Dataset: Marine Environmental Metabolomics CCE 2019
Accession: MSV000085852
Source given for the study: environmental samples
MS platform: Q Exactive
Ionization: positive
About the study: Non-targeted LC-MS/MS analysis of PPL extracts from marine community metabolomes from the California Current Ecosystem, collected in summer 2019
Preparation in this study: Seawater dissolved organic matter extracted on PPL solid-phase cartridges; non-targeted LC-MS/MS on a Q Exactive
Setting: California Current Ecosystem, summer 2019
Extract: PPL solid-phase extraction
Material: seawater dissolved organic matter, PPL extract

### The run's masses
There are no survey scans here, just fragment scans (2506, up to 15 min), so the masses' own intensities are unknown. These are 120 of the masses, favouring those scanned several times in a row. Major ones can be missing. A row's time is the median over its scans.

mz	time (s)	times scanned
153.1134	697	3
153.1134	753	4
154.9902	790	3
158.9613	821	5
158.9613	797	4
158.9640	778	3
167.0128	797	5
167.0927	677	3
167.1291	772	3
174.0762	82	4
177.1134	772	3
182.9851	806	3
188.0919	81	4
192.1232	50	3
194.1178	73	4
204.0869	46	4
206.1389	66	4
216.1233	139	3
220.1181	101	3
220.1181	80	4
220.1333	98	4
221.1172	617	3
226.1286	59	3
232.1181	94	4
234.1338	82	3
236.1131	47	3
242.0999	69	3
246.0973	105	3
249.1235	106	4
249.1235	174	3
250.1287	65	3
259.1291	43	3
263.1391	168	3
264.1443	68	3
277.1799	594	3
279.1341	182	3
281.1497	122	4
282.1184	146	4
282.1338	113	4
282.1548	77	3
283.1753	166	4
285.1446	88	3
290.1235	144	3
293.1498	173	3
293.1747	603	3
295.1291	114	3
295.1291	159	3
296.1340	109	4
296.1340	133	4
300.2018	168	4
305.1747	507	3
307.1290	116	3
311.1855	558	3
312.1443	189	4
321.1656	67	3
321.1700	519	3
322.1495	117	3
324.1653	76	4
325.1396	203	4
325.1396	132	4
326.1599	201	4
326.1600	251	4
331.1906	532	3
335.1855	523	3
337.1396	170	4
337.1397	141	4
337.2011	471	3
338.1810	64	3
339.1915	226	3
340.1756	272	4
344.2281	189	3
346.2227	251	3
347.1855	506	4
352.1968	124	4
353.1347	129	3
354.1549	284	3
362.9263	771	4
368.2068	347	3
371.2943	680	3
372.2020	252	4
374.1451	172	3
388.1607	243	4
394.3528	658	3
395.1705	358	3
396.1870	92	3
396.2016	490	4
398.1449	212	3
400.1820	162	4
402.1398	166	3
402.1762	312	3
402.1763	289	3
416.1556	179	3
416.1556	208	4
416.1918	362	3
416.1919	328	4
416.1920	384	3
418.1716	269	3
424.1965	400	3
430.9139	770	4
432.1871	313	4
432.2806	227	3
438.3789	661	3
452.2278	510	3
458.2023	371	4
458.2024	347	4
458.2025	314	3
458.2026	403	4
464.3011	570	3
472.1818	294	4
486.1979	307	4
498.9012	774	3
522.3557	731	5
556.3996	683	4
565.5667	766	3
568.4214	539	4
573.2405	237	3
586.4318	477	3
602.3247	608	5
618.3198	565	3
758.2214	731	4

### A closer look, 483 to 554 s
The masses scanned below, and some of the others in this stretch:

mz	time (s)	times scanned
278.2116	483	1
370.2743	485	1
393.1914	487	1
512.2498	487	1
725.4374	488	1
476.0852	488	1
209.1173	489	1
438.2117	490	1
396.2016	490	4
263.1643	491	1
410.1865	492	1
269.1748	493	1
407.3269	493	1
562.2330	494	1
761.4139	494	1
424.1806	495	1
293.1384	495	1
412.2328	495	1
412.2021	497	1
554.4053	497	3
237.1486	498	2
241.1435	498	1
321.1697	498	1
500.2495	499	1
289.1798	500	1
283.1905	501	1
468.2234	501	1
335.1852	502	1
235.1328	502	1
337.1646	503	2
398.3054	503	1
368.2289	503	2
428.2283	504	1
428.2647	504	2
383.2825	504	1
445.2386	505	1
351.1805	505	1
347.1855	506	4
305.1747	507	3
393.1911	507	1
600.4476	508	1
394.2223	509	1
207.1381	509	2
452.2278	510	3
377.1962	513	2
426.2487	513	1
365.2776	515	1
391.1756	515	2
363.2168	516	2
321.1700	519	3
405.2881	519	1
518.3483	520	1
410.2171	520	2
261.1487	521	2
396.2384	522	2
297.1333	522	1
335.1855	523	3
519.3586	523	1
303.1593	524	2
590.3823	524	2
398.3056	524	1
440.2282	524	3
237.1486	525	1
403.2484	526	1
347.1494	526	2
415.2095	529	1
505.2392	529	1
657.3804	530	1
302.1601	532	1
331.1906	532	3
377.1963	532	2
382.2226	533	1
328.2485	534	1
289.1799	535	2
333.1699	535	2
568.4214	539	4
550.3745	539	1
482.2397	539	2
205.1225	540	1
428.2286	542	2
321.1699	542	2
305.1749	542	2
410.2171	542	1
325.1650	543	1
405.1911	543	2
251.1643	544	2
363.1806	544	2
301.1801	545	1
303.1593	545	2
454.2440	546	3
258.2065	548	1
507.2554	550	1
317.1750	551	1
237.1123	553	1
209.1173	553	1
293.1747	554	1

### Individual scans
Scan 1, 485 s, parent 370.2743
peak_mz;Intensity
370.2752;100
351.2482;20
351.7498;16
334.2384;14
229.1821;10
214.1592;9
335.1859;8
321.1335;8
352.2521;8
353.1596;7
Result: No confident match or formula.

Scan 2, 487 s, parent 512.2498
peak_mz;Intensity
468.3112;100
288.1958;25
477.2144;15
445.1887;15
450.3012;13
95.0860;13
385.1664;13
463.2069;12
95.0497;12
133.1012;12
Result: Best ion formula, uncertain: C25H38NO10+. This scan alone may not settle the call.

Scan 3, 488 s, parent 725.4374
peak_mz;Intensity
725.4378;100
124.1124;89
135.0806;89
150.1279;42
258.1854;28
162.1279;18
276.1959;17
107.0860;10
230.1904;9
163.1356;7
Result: Candidate ion formulas, none certain: C41H61N2O9+, score 0.59. The first would be C41H60N2O9 as [M+H]+. Under C41H61N2O9+: assigned product ions: 276.1959 C17H26NO2+, 258.1854 C17H24NO+, 230.1904 C16H24N+, 162.1279 C11H16N+, 150.1279 C10H16N+, 135.0806 C9H11O+, 124.1124 C8H14N+, 107.0860 C8H11+.

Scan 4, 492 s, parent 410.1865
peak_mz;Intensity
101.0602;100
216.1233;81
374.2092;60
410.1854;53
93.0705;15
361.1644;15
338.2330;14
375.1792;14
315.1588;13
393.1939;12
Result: By mass alone: 101.0602 C5H9O2+, 93.0705 C7H9+.

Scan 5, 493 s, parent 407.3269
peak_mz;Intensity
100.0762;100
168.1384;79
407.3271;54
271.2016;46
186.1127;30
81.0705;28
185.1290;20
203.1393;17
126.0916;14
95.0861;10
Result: C24H43N2O3+; most likely C24H42N2O3 as [M+H]+. No structure assigned. Estimated probability 0.79.
Peaks:
  407.3271 C24H43N2O3+ (precursor)
  271.2016 C14H27N2O3+ (C10H16 lost)
  203.1393 C9H19N2O3+
  186.1127 C9H16NO3+
  185.1290 C9H17N2O2+
  168.1384 C10H18NO+
  126.0916 C7H12NO+
  100.0762 C5H10NO+
  95.0861 C7H11+
  81.0705 C6H9+

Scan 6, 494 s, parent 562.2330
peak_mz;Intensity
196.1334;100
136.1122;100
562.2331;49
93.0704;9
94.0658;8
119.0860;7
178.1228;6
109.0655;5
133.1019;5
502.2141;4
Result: By mass alone: 136.1122 C9H14N+, 119.0860 C9H11+, 94.0658 C6H8N+, 93.0704 C7H9+. Candidate ion formulas, none certain: C21H40NO16+, score 0.29.

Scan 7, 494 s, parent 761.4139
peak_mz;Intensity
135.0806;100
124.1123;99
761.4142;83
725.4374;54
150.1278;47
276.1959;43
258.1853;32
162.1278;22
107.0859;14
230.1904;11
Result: By mass alone: 162.1278 C11H16N+, 150.1278 C10H16N+, 135.0806 C9H11O+, 124.1123 C8H14N+, 107.0859 C8H11+.

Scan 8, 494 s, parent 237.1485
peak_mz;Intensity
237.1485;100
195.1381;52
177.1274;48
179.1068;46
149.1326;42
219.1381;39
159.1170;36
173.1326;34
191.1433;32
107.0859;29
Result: C14H21O3+; most likely C14H20O3 as [M+H]+. No structure assigned. Estimated probability 0.77.
Peaks:
  237.1485 C14H21O3+ (precursor)
  219.1381 C14H19O2+ (H2O lost)
  195.1381 C12H19O2+ (C2H2O lost)
  191.1433 C13H19O+ (CH2O2 lost)
  179.1068 C11H15O2+ (C3H6O lost)
  177.1274 C12H17O+ (C2H4O2 lost)
  173.1326 C13H17+ (CH2O2 + H2O lost)
  159.1170 C12H15+ (C2H6O3 lost)
  149.1326 C11H17+ (C3H4O3 lost)
  107.0859 C8H11+ (C6H10O3 lost)

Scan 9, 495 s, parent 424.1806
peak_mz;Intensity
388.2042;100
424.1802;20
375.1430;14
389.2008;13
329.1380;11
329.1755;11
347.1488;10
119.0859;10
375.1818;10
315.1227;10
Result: Losses from the precursor: HCl to 388.2042. By mass alone: 119.0859 C9H11+.

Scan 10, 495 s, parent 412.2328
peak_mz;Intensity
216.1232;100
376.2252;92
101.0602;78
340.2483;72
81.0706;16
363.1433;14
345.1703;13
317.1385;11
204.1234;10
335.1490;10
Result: Best ion formula, uncertain: C21H34NO7+. Estimated probability 0.72.
Peaks:
  345.1703 C20H25O5+
  335.1490 C18H23O6+
  317.1385 C18H21O5+
  216.1232 C10H18NO4+ (C11H16O3 lost)
  204.1234 C9H18NO4+
  101.0602 C5H9O2+
  81.0706 C6H9+

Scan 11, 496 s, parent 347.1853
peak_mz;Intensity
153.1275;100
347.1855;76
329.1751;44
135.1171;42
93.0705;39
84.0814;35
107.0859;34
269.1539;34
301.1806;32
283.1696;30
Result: Losses from the precursor: H2O to 329.1751, CH2O2 to 301.1806, CH2O2 + H2O to 283.1696. By mass alone: 153.1275 C10H17O+, 135.1171 C10H15+, 107.0859 C8H11+, 93.0705 C7H9+, 84.0814 C5H10N+. Commonly read as 84.0814 (lysine or pipecolate immonium), though other structures fit.

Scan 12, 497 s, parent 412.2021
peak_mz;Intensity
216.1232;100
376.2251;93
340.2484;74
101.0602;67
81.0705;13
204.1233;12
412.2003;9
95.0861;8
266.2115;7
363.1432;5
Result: By mass alone: 101.0602 C5H9O2+, 95.0861 C7H11+, 81.0705 C6H9+.

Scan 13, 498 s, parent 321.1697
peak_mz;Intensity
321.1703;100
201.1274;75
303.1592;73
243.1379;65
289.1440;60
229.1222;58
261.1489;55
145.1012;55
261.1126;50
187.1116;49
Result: C18H25O5+; most likely C18H24O5 as [M+H]+. No structure assigned. Estimated probability 0.86.
Peaks:
  321.1703 C18H25O5+ (precursor)
  303.1592 C18H23O4+ (H2O lost)
  289.1440 C17H21O4+ (CH4O lost)
  261.1489 C16H21O3+ (C2H4O2 lost)
  261.1126 C15H17O4+ (C3H8O lost)
  243.1379 C16H19O2+ (C2H6O3 lost)
  229.1222 C15H17O2+ (C3H8O3 lost)
  201.1274 C14H17O+ (C4H8O4 lost)
  187.1116 C13H15O+ (C5H10O4 lost)

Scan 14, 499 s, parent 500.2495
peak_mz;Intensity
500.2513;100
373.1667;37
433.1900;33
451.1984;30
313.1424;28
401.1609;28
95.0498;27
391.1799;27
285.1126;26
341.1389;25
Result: Composition C24H38NO10+; not identified further. This ion alone may not settle the call.

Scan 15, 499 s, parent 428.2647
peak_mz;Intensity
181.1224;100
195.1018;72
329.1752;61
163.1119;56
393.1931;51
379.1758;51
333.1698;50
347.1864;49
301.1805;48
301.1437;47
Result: Composition C22H38NO7+; not identified further. Estimated probability 0.92.
Peaks:
  347.1864 C20H27O5+
  333.1698 C19H25O5+
  329.1752 C20H25O4+
  301.1805 C19H25O3+
  195.1018 C11H15O3+
  181.1224 C11H17O2+
  163.1119 C11H15O+

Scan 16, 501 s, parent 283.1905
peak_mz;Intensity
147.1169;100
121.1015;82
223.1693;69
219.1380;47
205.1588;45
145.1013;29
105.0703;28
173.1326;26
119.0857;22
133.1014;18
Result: C16H27O4+; most likely C16H26O4 as [M+H]+. No structure assigned. Estimated probability 0.81.
Peaks:
  223.1693 C14H23O2+ (C2H4O2 lost)
  219.1380 C14H19O2+
  205.1588 C14H21O+ (C2H6O3 lost)
  173.1326 C13H17+
  147.1169 C11H15+ (C5H12O4 lost)
  121.1015 C9H13+ (C7H14O4 lost)
  119.0857 C9H11+ (C7H16O4 lost)
  105.0703 C8H9+ (C8H18O4 lost)

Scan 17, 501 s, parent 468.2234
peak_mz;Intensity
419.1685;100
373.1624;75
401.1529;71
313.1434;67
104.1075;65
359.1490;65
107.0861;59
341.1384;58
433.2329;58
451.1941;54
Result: Composition C23H34NO9+; not identified further.

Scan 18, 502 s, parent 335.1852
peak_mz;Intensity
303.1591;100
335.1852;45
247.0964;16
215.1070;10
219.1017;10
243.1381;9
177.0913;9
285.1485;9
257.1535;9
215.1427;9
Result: Composition C19H27O5+; not identified further.

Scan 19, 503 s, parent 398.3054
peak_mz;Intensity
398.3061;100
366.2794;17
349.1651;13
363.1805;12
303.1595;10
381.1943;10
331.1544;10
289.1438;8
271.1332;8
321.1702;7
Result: Losses from the precursor: CH4O to 366.2794.

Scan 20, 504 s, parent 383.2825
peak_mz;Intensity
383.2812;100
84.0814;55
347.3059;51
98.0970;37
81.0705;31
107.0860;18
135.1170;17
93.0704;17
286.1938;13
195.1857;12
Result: Losses from the precursor: HCl to 347.3059. By mass alone: 135.1170 C10H15+, 107.0860 C8H11+, 98.0970 C6H12N+, 93.0704 C7H9+, 84.0814 C5H10N+, 81.0705 C6H9+. Commonly read as 84.0814 (lysine or pipecolate immonium), though other structures fit.

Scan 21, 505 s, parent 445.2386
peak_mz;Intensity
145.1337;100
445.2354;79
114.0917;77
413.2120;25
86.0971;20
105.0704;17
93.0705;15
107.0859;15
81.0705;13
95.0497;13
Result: By mass alone: 145.1337 C7H17N2O+, 114.0917 C6H12NO+, 107.0859 C8H11+, 105.0704 C8H9+, 95.0497 C6H7O+, 93.0705 C7H9+, 86.0971 C5H12N+, 81.0705 C6H9+. Commonly read as 86.0971 (leucine or isoleucine immonium), though other structures fit.

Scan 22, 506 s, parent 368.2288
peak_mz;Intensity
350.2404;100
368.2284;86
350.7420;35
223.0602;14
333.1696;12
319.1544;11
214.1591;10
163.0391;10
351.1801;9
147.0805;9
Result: By mass alone: 147.0805 C10H11O+.

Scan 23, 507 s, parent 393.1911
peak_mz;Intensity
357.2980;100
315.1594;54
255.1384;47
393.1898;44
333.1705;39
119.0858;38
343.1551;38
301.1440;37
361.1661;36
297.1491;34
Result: Composition C21H29O7+; not identified further. Estimated probability 0.98.
Peaks:
  393.1898 C21H29O7+ (precursor)
  361.1661 C20H25O6+ (CH4O lost)
  343.1551 C20H23O5+
  333.1705 C19H25O5+ (C2H4O2 lost)
  315.1594 C19H23O4+ (C2H6O3 lost)
  301.1440 C18H21O4+ (C3H8O3 lost)
  297.1491 C19H21O3+
  255.1384 C17H19O2+ (C4H10O5 lost)
  119.0858 C9H11+

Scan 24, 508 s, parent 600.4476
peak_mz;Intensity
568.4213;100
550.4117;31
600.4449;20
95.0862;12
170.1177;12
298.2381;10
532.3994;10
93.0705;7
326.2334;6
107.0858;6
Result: Best ion formula, uncertain: C33H62NO8+. Estimated probability 0.72.
Peaks:
  600.4449 C33H62NO8+ (precursor)
  568.4213 C32H58NO7+ (CH4O lost)
  550.4117 C32H56NO6+
  326.2334 C18H32NO4+
  298.2381 C17H32NO3+
  170.1177 C9H16NO2+
  107.0858 C8H11+
  95.0862 C7H11+
  93.0705 C7H9+

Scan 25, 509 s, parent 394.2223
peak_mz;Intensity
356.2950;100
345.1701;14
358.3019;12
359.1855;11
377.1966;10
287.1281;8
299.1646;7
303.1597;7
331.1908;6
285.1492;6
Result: C21H32NO6+; most likely C21H28O6 as [M+NH4]+. No structure assigned. Some main peaks are unassigned, so the spectrum may be mixed.

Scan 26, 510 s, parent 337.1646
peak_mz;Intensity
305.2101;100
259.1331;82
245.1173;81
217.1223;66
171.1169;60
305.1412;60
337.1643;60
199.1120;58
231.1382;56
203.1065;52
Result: C18H25O6+; most likely C18H24O6 as [M+H]+. No structure assigned. Estimated probability 0.85.
Peaks:
  337.1643 C18H25O6+ (precursor)
  259.1331 C16H19O3+ (C2H6O3 lost)
  245.1173 C15H17O3+ (C3H8O3 lost)
  231.1382 C15H19O2+ (C3H6O4 lost)
  217.1223 C14H17O2+ (C4H8O4 lost)
  203.1065 C13H15O2+ (C5H10O4 lost)
  199.1120 C14H15O+ (C4H10O5 lost)
  171.1169 C13H15+ (C5H10O6 lost)

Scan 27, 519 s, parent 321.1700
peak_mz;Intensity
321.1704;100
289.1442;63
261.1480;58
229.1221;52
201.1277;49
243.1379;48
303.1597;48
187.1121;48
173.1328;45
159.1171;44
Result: C18H25O5+; most likely C18H24O5 as [M+H]+. No structure assigned. Estimated probability 0.85.
Peaks:
  321.1704 C18H25O5+ (precursor)
  303.1597 C18H23O4+ (H2O lost)
  289.1442 C17H21O4+ (CH4O lost)
  243.1379 C16H19O2+ (C2H6O3 lost)
  201.1277 C14H17O+ (C4H8O4 lost)
  187.1121 C13H15O+ (C5H10O4 lost)
  173.1328 C13H17+ (C5H8O5 lost)
  159.1171 C12H15+ (C6H10O5 lost)

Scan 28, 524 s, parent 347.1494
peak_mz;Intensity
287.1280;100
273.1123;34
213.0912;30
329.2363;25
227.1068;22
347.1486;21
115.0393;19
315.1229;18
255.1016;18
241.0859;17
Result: Best ion formula, uncertain: C19H23O6+. Estimated probability 0.75.
Peaks:
  347.1486 C19H23O6+ (precursor)
  315.1229 C18H19O5+ (CH4O lost)
  287.1280 C17H19O4+ (C2H4O2 lost)
  273.1123 C16H17O4+ (C3H6O2 lost)
  255.1016 C16H15O3+ (C3H8O3 lost)
  241.0859 C15H13O3+ (C4H10O3 lost)
  227.1068 C15H15O2+ (C4H8O4 lost)
  213.0912 C14H13O2+ (C5H10O4 lost)
  115.0393 C5H7O3+

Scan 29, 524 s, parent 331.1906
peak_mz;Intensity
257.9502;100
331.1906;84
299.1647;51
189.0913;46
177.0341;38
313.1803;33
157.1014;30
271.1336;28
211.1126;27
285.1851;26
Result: Composition C20H27O4+; not identified further. Estimated probability 1.00.
Peaks:
  331.1906 C20H27O4+ (precursor)
  313.1803 C20H25O3+ (H2O lost)
  299.1647 C19H23O3+ (CH4O lost)
  285.1851 C19H25O2+ (CH2O2 lost)
  271.1336 C17H19O3+ (C3H8O lost)
  211.1126 C15H15O+ (C5H12O3 lost)
  189.0913 C12H13O2+ (C8H14O2 lost)
  157.1014 C12H13+ (C8H14O4 lost)

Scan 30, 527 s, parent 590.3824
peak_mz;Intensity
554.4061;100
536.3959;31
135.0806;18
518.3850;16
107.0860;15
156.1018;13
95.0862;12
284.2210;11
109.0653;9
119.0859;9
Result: Losses from the precursor: HCl to 554.4061. By mass alone: 135.0806 C9H11O+, 119.0859 C9H11+, 109.0653 C7H9O+, 107.0860 C8H11+, 95.0862 C7H11+.

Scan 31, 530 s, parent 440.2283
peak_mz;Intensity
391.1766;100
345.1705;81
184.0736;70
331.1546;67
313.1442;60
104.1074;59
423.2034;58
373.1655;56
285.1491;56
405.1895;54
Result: Losses from the precursor: NH3 to 423.2034. Candidate ion formulas, none certain: C22H34NO8+, score 0.82. Under C22H34NO8+: fragment formulas: 423.2034 C22H31O8+, 391.1766 C21H27O7+, 373.1655 C21H25O6+, 345.1705 C20H25O5+, 331.1546 C19H23O5+, 313.1442 C19H21O4+.

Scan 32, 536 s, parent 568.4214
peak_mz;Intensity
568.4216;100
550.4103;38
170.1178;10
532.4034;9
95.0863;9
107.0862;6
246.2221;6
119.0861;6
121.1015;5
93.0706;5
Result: Composition C32H58NO7+; not identified further. Estimated probability 0.97.
Peaks:
  568.4216 C32H58NO7+ (precursor)
  246.2221 C17H28N+
  170.1178 C9H16NO2+
  121.1015 C9H13+
  119.0861 C9H11+
  107.0862 C8H11+
  95.0863 C7H11+
  93.0706 C7H9+

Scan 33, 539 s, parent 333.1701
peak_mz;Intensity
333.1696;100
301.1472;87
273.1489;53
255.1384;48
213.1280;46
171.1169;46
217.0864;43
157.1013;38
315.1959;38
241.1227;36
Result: Composition C19H25O5+; not identified further. Estimated probability 1.00.
Peaks:
  333.1696 C19H25O5+ (precursor)
  273.1489 C17H21O3+ (C2H4O2 lost)
  255.1384 C17H19O2+ (C2H6O3 lost)
  241.1227 C16H17O2+ (C3H8O3 lost)
  217.0864 C13H13O3+ (C6H12O2 lost)
  213.1280 C15H17O+ (C4H8O4 lost)
  171.1169 C13H15+ (C6H10O5 lost)
  157.1013 C12H13+ (C7H12O5 lost)

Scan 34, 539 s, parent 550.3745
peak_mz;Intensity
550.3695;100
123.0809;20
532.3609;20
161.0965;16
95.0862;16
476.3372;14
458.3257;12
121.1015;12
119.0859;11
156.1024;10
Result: By mass alone: 156.1024 C8H14NO2+, 123.0809 C8H11O+, 121.1015 C9H13+, 119.0859 C9H11+, 95.0862 C7H11+.

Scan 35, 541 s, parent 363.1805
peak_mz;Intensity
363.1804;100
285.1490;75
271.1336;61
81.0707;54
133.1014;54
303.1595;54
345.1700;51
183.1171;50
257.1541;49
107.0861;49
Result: C20H27O6+; most likely C20H26O6 as [M+H]+. No structure assigned. Estimated probability 0.87.
Peaks:
  363.1804 C20H27O6+ (precursor)
  345.1700 C20H25O5+ (H2O lost)
  303.1595 C18H23O4+ (C2H4O2 lost)
  285.1490 C18H21O3+ (C2H6O3 lost)
  271.1336 C17H19O3+ (C3H8O3 lost)
  257.1541 C17H21O2+ (C3H6O4 lost)
  183.1171 C14H15+ (C6H12O6 lost)
  107.0861 C8H11+
  81.0707 C6H9+

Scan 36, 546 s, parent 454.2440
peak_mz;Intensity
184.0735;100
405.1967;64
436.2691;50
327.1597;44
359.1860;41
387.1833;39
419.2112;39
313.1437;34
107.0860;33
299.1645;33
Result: By mass alone: 107.0860 C8H11+.

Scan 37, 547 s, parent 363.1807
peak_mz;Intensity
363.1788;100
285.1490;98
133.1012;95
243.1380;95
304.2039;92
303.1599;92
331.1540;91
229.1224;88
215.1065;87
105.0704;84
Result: C20H27O6+; most likely C20H26O6 as [M+H]+. No structure assigned. Estimated probability 0.78.
Peaks:
  363.1788 C20H27O6+ (precursor)
  303.1599 C18H23O4+ (C2H4O2 lost)
  285.1490 C18H21O3+ (C2H6O3 lost)
  243.1380 C16H19O2+ (C4H8O4 lost)
  229.1224 C15H17O2+ (C5H10O4 lost)
  215.1065 C14H15O2+ (C6H12O4 lost)
  105.0704 C8H9+

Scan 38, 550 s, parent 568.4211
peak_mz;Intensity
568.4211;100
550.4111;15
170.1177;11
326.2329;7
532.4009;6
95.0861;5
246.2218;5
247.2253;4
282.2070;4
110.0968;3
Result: Composition C32H58NO7+; not identified further. Estimated probability 0.99.
Peaks:
  568.4211 C32H58NO7+ (precursor)
  550.4111 C32H56NO6+ (H2O lost)
  532.4009 C32H54NO5+ (2 H2O lost)
  326.2329 C18H32NO4+
  282.2070 C16H28NO3+
  246.2218 C17H28N+
  170.1177 C9H16NO2+
  110.0968 C7H12N+
  95.0861 C7H11+

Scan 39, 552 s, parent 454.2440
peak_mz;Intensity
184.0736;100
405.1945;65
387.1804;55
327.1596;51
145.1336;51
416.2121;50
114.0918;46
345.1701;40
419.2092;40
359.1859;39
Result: Losses from the precursor: H2O + NH3 to 419.2092. By mass alone: 145.1336 C7H17N2O+, 114.0918 C6H12NO+.

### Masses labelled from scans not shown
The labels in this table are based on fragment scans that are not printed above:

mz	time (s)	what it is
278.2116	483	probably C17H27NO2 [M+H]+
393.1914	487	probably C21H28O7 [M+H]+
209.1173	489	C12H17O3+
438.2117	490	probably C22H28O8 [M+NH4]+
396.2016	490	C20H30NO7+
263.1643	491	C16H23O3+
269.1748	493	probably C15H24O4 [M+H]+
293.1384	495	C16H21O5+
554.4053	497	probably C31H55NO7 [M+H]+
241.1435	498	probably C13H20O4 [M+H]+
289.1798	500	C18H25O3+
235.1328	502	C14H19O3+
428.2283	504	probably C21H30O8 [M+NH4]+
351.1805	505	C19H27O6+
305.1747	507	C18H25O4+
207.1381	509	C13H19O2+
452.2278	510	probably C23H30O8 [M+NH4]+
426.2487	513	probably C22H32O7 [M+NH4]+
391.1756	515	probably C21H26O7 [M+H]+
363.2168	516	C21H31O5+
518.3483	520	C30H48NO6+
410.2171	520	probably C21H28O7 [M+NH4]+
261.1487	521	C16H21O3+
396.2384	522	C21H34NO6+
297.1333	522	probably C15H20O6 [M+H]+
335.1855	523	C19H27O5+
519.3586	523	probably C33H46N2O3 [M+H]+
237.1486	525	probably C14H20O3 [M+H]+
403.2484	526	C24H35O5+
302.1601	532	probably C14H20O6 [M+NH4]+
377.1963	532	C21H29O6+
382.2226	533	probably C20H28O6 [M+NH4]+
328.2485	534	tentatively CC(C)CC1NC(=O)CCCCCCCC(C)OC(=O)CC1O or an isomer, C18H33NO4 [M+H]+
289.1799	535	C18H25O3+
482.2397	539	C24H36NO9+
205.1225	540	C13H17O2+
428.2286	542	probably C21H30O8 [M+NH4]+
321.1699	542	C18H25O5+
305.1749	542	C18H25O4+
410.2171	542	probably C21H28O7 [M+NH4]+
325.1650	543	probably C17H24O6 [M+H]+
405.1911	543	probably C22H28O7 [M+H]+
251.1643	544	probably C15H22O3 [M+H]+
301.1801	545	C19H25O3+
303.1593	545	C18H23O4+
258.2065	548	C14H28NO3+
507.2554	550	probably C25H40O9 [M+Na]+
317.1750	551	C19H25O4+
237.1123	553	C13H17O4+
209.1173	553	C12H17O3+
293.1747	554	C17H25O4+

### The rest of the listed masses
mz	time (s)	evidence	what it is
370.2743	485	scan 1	not assigned
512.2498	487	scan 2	tentatively C25H38NO10+
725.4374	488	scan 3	not assigned
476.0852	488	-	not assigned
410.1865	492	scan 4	not assigned
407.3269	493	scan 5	probably C24H42N2O3 [M+H]+
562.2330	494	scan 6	not assigned
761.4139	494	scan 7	not assigned
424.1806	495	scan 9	not assigned
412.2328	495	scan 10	tentatively C21H34NO7+
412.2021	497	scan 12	not assigned
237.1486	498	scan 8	probably C14H20O3 [M+H]+
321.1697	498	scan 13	probably C18H24O5 [M+H]+
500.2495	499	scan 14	probably C24H38NO10+
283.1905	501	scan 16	probably C16H26O4 [M+H]+
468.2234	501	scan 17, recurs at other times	probably C23H34NO9+ (perhaps background, or a peak's tail)
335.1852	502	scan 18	probably C19H27O5+
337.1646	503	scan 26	probably C18H24O6 [M+H]+
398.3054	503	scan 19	not assigned
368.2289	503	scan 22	not assigned
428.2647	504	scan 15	C22H38NO7+
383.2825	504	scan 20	not assigned
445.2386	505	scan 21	not assigned
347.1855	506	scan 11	not assigned
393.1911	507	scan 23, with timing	probably [M+H-H2O]+ of the molecule that gives 428.2283 (C21H30O8)
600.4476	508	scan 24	tentatively C33H62NO8+
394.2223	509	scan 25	probably C21H28O6 [M+NH4]+ (the spectrum may be mixed)
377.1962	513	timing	probably [M+H]+ of the molecule that gives 394.2223 (C21H28O6)
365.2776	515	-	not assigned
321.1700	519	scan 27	probably C18H24O5 [M+H]+
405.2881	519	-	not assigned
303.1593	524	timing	probably [M+H-H2O]+ of the molecule that gives 321.1700 (C18H24O5)
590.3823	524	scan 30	not assigned
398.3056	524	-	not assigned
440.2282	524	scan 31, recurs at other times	not assigned (perhaps background, or a peak's tail)
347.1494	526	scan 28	tentatively C19H23O6+
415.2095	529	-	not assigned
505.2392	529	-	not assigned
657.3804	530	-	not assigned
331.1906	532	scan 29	C20H27O4+
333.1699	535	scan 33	C19H25O5+
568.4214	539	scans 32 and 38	C32H58NO7+
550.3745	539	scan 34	not assigned
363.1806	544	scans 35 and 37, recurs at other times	probably C20H26O6 [M+H]+ (perhaps background, or a peak's tail)
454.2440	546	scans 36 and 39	not assigned

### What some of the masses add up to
- At 504 s, 2 masses probably come from one molecule, C21H30O8: 428.2283 [M+NH4]+ and 393.1911 [M+H-H2O]+.
- At 509 s, 2 masses probably come from one molecule, C21H28O6: 394.2223 [M+NH4]+ and 377.1962 [M+H]+.
- At 519 s, 2 masses probably come from one molecule, C18H24O5: 321.1700 [M+H]+ and 303.1593 [M+H-H2O]+.